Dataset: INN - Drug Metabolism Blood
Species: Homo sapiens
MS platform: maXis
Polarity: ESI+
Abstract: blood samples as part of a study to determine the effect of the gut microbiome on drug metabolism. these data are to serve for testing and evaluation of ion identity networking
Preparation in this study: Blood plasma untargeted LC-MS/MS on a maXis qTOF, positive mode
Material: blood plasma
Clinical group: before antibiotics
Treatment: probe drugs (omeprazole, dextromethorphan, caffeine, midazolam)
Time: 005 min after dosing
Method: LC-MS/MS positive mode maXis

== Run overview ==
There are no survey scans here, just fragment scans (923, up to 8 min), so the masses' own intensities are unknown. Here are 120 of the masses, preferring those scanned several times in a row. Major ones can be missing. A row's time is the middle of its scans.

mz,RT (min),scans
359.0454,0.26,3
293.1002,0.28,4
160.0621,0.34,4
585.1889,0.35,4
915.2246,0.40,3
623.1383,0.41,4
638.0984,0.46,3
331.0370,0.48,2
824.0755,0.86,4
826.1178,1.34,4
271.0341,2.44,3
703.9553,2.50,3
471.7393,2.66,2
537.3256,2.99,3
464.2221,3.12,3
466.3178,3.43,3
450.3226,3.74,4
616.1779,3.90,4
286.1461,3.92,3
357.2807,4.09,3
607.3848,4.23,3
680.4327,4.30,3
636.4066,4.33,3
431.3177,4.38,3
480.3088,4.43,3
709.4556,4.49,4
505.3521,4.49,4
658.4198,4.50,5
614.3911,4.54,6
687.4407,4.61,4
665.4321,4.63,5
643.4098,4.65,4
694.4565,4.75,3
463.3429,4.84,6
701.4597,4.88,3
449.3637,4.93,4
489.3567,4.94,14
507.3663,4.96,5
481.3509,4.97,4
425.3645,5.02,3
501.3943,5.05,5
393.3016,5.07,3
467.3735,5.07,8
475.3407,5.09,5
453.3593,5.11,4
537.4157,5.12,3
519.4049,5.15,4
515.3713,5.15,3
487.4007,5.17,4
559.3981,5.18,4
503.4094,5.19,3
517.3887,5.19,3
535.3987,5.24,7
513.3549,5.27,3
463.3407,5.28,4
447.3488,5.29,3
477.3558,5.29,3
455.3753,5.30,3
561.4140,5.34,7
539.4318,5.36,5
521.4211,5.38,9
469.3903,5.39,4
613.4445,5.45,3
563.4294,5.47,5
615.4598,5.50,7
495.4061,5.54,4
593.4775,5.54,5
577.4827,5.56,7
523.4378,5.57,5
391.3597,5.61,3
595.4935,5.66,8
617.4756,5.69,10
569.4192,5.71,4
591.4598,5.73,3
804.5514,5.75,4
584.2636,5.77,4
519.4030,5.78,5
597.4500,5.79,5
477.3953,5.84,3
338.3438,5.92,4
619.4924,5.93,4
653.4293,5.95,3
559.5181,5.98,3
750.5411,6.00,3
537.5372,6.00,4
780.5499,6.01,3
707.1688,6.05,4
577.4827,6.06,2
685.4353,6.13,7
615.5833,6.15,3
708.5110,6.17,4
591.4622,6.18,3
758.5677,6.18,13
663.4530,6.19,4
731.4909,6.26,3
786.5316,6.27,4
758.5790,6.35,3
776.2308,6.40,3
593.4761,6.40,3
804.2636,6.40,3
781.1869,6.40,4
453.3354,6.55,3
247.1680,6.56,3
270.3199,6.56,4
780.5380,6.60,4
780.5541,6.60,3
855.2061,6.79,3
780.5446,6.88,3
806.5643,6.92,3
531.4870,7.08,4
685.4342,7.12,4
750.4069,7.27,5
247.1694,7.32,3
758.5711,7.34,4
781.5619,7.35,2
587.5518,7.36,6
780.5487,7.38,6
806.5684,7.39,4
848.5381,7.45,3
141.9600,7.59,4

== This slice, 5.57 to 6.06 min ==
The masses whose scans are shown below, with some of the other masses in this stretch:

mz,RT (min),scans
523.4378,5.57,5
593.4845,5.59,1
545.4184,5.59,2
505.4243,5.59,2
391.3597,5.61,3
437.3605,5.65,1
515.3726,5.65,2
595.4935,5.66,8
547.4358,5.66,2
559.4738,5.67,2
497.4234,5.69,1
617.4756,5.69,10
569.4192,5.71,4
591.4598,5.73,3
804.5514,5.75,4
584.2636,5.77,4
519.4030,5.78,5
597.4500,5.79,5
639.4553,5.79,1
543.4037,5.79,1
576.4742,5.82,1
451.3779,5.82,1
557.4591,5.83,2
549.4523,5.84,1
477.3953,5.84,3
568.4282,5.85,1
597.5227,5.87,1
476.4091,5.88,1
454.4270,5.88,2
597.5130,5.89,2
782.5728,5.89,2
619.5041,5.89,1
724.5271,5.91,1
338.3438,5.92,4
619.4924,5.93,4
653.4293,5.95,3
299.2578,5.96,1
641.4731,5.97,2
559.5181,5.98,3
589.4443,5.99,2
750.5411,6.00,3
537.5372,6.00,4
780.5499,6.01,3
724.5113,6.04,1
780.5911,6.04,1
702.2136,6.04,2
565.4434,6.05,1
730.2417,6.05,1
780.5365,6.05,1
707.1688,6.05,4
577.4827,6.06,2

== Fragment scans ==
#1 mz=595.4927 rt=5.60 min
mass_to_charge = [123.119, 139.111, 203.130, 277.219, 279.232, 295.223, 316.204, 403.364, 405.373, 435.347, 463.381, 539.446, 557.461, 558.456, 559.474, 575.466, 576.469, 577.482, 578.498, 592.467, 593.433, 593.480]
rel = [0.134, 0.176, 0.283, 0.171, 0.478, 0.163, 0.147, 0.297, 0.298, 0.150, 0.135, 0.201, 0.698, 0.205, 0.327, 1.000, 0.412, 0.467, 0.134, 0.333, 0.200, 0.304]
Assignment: Ion formula probably C36H67O6+. A better scan would help confirm this.

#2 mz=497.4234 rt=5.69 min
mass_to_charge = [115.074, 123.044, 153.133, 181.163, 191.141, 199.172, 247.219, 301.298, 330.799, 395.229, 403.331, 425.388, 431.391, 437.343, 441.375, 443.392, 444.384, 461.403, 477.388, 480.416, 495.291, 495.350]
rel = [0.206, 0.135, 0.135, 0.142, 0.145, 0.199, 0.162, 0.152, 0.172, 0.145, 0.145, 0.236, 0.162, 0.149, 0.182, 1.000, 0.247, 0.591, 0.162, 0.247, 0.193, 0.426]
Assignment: Mass differences fit 2 H2O to 461.403, 3 H2O to 443.392. Formula: undetermined. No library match.

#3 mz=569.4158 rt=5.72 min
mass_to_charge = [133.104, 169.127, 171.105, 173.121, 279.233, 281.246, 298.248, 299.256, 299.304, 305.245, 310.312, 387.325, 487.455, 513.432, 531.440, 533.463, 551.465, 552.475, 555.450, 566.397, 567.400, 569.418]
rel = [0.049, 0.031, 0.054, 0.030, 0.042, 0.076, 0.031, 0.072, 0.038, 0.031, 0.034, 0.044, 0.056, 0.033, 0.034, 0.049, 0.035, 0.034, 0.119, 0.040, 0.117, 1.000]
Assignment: Ion formula probably C34H58NaO5+. Another ion of the same compound would help confirm this.

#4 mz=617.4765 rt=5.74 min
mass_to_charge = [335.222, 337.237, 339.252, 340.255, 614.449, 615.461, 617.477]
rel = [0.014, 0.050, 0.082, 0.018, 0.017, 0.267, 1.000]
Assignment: C36H66NaO6+; most likely C36H66O6 as [M+Na]+. No structure assigned.

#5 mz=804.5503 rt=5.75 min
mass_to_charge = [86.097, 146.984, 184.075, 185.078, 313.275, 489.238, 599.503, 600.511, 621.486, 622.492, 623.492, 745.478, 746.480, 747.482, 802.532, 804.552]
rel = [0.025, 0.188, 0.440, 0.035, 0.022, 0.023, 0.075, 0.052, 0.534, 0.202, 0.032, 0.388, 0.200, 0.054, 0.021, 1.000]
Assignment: A weak lead: PC 36:4, C44H80NO8P, [M+Na]+. Confidence 0.52.
Assigned peaks: 86.097 C5H12N+; 146.984 C4H4O4P+; 313.275 C19H37O3+; 489.238 C25H39NaO6P+; 745.478 C41H71NaO8P+; 746.480 C40H70NNaO8P+; 804.552 C44H80NNaO8P+ (precursor)

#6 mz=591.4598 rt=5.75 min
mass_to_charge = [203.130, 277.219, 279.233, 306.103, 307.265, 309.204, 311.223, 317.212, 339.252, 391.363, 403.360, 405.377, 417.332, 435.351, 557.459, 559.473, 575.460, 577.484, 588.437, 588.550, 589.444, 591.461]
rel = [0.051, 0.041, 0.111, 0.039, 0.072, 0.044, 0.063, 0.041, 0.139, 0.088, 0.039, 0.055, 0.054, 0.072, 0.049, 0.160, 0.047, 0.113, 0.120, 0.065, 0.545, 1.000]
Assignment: Formula candidates: C36H63O6+, score 0.48. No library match.

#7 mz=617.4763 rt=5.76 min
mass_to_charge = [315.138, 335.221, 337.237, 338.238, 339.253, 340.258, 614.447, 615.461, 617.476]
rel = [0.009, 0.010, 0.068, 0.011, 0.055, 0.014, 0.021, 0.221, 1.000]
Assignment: C36H66NaO6+; most likely C36H66O6 as [M+Na]+. No structure assigned.

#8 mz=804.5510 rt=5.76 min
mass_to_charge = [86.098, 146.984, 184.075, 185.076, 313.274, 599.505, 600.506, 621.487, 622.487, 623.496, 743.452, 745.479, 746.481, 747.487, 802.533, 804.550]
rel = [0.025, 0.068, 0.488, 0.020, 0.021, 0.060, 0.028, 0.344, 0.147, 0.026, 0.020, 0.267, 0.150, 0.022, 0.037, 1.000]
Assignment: The ion is C44H80NNaO8P+. Confidence 0.98. Class: Glycerophospholipids.
Assigned peaks: 86.098 C5H12N+; 146.984 C4H4O4P+; 313.274 C19H37O3+; 745.479 C41H71NaO8P+; 746.481 C40H70NNaO8P+; 804.550 C44H80NNaO8P+ (precursor)

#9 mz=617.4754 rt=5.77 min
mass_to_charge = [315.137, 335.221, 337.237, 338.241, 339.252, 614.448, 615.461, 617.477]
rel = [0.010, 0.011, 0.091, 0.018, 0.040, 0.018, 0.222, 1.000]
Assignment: C36H66NaO6+; most likely C36H66O6 as [M+Na]+. No structure assigned.

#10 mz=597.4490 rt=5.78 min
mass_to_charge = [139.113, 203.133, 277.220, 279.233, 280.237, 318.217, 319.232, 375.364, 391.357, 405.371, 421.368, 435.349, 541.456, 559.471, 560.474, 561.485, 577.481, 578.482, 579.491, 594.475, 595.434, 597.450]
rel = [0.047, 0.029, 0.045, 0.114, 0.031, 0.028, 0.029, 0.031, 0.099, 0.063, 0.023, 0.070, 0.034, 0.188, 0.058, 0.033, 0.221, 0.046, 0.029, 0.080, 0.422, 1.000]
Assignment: Formula: undetermined. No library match.

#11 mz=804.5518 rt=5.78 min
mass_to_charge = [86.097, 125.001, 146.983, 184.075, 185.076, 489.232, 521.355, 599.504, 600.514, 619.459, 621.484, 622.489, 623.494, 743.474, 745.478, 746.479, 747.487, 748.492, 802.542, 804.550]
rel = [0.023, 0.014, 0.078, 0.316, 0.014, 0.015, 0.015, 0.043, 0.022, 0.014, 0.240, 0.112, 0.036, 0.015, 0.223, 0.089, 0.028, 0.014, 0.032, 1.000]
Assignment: The ion is C44H80NNaO8P+. Confidence 0.98. Class: Glycerophospholipids.
Assigned peaks: 86.097 C5H12N+; 745.478 C41H71NaO8P+; 747.487 C41H73NaO8P+; 804.550 C44H80NNaO8P+ (precursor)

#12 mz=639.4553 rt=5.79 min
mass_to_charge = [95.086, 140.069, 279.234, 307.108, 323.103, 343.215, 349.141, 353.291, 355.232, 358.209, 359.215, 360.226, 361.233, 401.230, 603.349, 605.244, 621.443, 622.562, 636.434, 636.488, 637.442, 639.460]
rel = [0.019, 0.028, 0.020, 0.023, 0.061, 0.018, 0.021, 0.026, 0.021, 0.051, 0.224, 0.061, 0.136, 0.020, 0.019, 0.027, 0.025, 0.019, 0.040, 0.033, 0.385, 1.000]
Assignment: Formula candidates: C35H63N2O8+, score 0.10. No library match.

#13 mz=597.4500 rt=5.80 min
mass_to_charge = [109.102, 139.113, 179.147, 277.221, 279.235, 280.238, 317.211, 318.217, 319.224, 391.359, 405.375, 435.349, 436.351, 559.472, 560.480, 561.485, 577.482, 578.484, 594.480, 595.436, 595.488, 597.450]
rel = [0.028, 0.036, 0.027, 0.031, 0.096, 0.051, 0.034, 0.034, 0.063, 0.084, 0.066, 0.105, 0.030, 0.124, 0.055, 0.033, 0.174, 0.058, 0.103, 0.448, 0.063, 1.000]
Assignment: Fragments with one fitting formula: 139.113 C9H15O+. Formula: undetermined. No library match.

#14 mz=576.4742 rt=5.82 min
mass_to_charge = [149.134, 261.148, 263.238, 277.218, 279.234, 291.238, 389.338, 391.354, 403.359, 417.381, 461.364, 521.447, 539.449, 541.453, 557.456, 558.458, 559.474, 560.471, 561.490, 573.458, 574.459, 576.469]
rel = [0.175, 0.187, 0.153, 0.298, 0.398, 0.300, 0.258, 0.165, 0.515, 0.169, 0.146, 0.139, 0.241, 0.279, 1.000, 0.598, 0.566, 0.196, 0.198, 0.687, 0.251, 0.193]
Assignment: Fragments with one fitting formula: 149.134 C11H17+. Formula: undetermined. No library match.

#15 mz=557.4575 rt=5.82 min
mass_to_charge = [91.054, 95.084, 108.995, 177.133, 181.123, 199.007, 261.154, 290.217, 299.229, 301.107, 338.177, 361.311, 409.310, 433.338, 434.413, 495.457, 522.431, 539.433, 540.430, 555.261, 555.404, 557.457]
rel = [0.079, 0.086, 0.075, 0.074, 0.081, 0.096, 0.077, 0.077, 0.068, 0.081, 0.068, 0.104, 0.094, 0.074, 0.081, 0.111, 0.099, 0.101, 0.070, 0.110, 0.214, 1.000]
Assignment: Ion formula probably C36H61O4+. A better scan would help confirm this.

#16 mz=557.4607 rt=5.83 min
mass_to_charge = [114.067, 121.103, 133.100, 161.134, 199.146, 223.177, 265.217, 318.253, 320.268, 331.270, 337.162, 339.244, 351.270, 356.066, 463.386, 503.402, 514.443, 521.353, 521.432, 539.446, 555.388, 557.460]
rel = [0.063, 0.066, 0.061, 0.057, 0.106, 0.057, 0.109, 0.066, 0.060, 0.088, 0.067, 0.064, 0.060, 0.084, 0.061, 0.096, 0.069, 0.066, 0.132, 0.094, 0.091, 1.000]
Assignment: Ion formula probably C36H61O4+. A better scan would help confirm this.

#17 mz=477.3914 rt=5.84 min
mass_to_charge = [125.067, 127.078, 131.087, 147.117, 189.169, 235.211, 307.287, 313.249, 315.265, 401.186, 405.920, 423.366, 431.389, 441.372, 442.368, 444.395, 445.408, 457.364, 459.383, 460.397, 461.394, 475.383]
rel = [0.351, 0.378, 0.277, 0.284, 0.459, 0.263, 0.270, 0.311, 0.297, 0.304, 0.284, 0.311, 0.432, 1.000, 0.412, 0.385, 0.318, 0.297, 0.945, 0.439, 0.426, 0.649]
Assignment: Ion formula probably C30H53O4+.

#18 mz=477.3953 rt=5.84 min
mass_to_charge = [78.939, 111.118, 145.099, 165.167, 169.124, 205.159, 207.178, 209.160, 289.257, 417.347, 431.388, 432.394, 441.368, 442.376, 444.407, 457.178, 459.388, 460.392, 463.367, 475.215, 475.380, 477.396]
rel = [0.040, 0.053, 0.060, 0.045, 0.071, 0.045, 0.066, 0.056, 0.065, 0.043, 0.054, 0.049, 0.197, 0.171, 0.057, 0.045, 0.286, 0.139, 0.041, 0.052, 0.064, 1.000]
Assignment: The ion is C30H53O4+. Confidence 0.96.
Assigned peaks: 111.118 C8H15+; 169.124 C10H17O2+; 205.159 C14H21O+; 431.388 C29H51O2+; 441.368 C30H49O2+; 459.388 C30H51O3+; 477.396 C30H53O4+ (precursor)

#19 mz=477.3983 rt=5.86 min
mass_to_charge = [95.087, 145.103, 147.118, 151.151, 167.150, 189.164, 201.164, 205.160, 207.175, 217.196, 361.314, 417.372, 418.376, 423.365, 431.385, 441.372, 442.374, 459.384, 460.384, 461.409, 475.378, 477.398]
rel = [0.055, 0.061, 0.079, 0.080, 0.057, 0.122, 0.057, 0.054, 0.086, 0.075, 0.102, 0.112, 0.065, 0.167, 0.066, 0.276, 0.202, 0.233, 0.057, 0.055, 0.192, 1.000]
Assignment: Ion formula probably C30H53O4+. Confidence 0.69.
Candidates for C30H52O4 [M+H]+, with the chance of each: 21% Protopanaxatriol, CC(C)=CCCC(C)(O)C1CCC2(C)C1C(O)CC1C3(C)CCC(O)C(C)(C)C3C(O)CC12C; 79% not listed
Assigned peaks: 95.087 C7H11+; 145.103 C11H13+; 147.118 C11H15+; 189.164 C14H21+; 201.164 C15H21+; 205.160 C14H21O+; 207.175 C14H23O+; 217.196 C16H25+; 361.314 C24H41O2+; 417.372 C28H49O2+; 423.365 C30H47O+; 431.385 C29H51O2+; 441.372 C30H49O2+; 459.384 C30H51O3+; 477.398 C30H53O4+ (precursor)

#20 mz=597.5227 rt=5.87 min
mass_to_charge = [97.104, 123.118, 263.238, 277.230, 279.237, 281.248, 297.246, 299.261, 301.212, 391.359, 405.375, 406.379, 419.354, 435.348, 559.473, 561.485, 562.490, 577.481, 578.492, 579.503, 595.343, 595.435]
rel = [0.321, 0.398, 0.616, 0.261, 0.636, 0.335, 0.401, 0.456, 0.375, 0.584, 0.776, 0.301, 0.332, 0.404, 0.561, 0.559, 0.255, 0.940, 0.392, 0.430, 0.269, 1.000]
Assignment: Fragments with one fitting formula: 123.118 C9H15+. Formula: undetermined. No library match.

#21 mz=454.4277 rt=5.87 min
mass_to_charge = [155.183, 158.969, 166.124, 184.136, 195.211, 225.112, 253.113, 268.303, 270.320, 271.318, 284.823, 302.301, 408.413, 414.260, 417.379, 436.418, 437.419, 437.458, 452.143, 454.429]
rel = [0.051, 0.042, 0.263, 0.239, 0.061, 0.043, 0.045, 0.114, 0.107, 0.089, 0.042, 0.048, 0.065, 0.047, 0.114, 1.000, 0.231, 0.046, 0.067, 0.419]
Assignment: The ion is C28H56NO3+. A better scan would help confirm this. Confidence 0.90.
Assigned peaks: 166.124 C10H16NO+; 195.211 C14H27+; 268.303 C18H38N+; 436.418 C28H54NO2+; 454.429 C28H56NO3+ (precursor)

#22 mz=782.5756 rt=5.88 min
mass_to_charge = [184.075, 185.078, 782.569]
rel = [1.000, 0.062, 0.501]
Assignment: C44H81NO8P+; most likely C44H80NO8P as [M+H]+. No structure assigned. Confidence 0.82. Class: Glycerophospholipids.

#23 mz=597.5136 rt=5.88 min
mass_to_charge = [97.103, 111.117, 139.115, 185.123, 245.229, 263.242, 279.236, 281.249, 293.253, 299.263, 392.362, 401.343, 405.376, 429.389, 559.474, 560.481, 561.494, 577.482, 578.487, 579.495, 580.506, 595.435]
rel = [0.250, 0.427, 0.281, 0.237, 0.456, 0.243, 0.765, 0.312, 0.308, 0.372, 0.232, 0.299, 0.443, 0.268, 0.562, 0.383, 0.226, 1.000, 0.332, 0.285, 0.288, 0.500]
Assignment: Ion formula probably C36H69O6+. A better scan would help confirm this.

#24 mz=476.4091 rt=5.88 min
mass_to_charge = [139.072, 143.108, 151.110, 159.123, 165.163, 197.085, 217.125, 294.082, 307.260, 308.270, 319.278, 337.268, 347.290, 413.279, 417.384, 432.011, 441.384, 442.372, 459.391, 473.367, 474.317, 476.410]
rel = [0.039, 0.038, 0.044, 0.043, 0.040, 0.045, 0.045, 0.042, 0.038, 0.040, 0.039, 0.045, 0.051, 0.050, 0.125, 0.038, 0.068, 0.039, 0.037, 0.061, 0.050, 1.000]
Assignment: Ion formula probably C28H55NNaO3+. Another ion of the same compound would help confirm this.

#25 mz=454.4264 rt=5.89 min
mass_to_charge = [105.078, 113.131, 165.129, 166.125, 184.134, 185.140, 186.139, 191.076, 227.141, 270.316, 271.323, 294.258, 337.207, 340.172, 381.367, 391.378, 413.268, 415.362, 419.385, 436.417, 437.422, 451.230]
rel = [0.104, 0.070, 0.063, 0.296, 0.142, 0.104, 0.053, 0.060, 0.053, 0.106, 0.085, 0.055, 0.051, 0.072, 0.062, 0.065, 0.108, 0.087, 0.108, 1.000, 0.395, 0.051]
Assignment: Ion formula probably C28H56NO3+. Confidence 0.80.
Assigned peaks: 113.131 C8H17+; 165.129 C11H17O+; 184.134 C10H18NO2+; 270.316 C18H40N+; 419.385 C28H51O2+; 436.417 C28H54NO2+

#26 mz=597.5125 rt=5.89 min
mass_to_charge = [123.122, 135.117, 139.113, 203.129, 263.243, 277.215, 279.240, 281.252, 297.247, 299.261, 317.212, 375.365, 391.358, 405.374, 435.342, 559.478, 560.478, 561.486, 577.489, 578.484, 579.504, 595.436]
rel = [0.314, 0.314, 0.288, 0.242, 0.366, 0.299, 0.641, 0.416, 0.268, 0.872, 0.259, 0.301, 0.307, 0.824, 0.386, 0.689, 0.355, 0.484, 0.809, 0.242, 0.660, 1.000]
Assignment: The ion is C36H69O6+. A better scan would help confirm this. Confidence 0.91.
Assigned peaks: 135.117 C10H15+; 139.113 C9H15O+; 203.129 C10H19O4+; 277.215 C18H29O2+; 299.261 C18H35O3+; 317.212 C20H29O3+; 375.365 C26H47O+; 391.358 C26H47O2+; 405.374 C27H49O2+; 561.486 C36H65O4+; 579.504 C36H67O5+

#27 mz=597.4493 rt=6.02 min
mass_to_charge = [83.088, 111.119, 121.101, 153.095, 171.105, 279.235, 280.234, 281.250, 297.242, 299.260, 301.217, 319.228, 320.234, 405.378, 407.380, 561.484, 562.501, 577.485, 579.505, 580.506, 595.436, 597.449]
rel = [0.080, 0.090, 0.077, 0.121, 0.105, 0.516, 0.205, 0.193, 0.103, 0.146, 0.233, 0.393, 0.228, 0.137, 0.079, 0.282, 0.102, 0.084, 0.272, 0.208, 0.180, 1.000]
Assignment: Fragments with one fitting formula: 111.119 C8H15+. Formula: undetermined. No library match.

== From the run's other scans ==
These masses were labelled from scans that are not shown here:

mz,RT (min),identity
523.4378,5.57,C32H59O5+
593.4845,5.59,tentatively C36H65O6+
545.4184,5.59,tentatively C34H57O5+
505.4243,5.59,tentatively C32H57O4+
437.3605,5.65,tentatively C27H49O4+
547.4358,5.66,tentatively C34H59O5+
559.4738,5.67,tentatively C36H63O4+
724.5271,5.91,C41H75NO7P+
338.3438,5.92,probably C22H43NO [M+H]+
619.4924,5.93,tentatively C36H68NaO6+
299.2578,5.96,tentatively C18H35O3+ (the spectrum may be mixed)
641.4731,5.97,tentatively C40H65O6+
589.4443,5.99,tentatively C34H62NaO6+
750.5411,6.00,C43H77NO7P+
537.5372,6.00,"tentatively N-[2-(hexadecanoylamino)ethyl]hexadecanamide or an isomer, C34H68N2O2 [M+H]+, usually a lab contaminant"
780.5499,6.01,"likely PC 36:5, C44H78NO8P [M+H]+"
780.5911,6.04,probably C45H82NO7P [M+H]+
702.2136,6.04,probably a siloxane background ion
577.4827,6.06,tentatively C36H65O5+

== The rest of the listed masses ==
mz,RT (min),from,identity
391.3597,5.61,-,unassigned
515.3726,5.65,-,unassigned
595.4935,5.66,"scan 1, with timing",probably [M+H]+ of the molecule that gives 617.4756 (C36H66O6)
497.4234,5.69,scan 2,unassigned
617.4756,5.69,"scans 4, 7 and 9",probably C36H66O6 [M+Na]+
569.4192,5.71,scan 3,tentatively C34H58NaO5+
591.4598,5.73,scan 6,unassigned
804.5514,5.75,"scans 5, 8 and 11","tentatively PC 36:4, C44H80NO8P [M+Na]+"
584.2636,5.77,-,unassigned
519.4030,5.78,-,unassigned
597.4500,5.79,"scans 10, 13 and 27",unassigned
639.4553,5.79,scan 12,unassigned
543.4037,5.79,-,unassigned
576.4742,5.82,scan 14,unassigned
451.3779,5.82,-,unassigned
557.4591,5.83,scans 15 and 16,tentatively C36H61O4+
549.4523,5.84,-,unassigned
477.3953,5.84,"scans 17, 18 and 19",tentatively C30H53O4+
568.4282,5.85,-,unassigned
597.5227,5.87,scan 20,unassigned
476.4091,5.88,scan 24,tentatively C28H55NNaO3+
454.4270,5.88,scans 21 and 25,probably C28H56NO3+
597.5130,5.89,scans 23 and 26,tentatively C36H69O6+
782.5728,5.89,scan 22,probably C44H80NO8P [M+H]+
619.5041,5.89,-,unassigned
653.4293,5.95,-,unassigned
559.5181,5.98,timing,"probably [M+Na]+ of the molecule that gives 537.5372 (tentatively N-[2-(hexadecanoylamino)ethyl]hexadecanamide or an isomer), usually a lab contaminant"
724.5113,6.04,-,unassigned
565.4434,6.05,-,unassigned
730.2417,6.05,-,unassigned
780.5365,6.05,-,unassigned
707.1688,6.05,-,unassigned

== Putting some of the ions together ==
- At 5.69 min, 2 masses probably come from one molecule, C36H66O6: 617.4756 [M+Na]+ and 595.4935 [M+H]+.
- At 6.00 min, 2 masses probably come from one molecule, tentatively N-[2-(hexadecanoylamino)ethyl]hexadecanamide or an isomer (C34H68N2O2), usually a lab contaminant: 537.5372 [M+H]+ and 559.5181 [M+Na]+.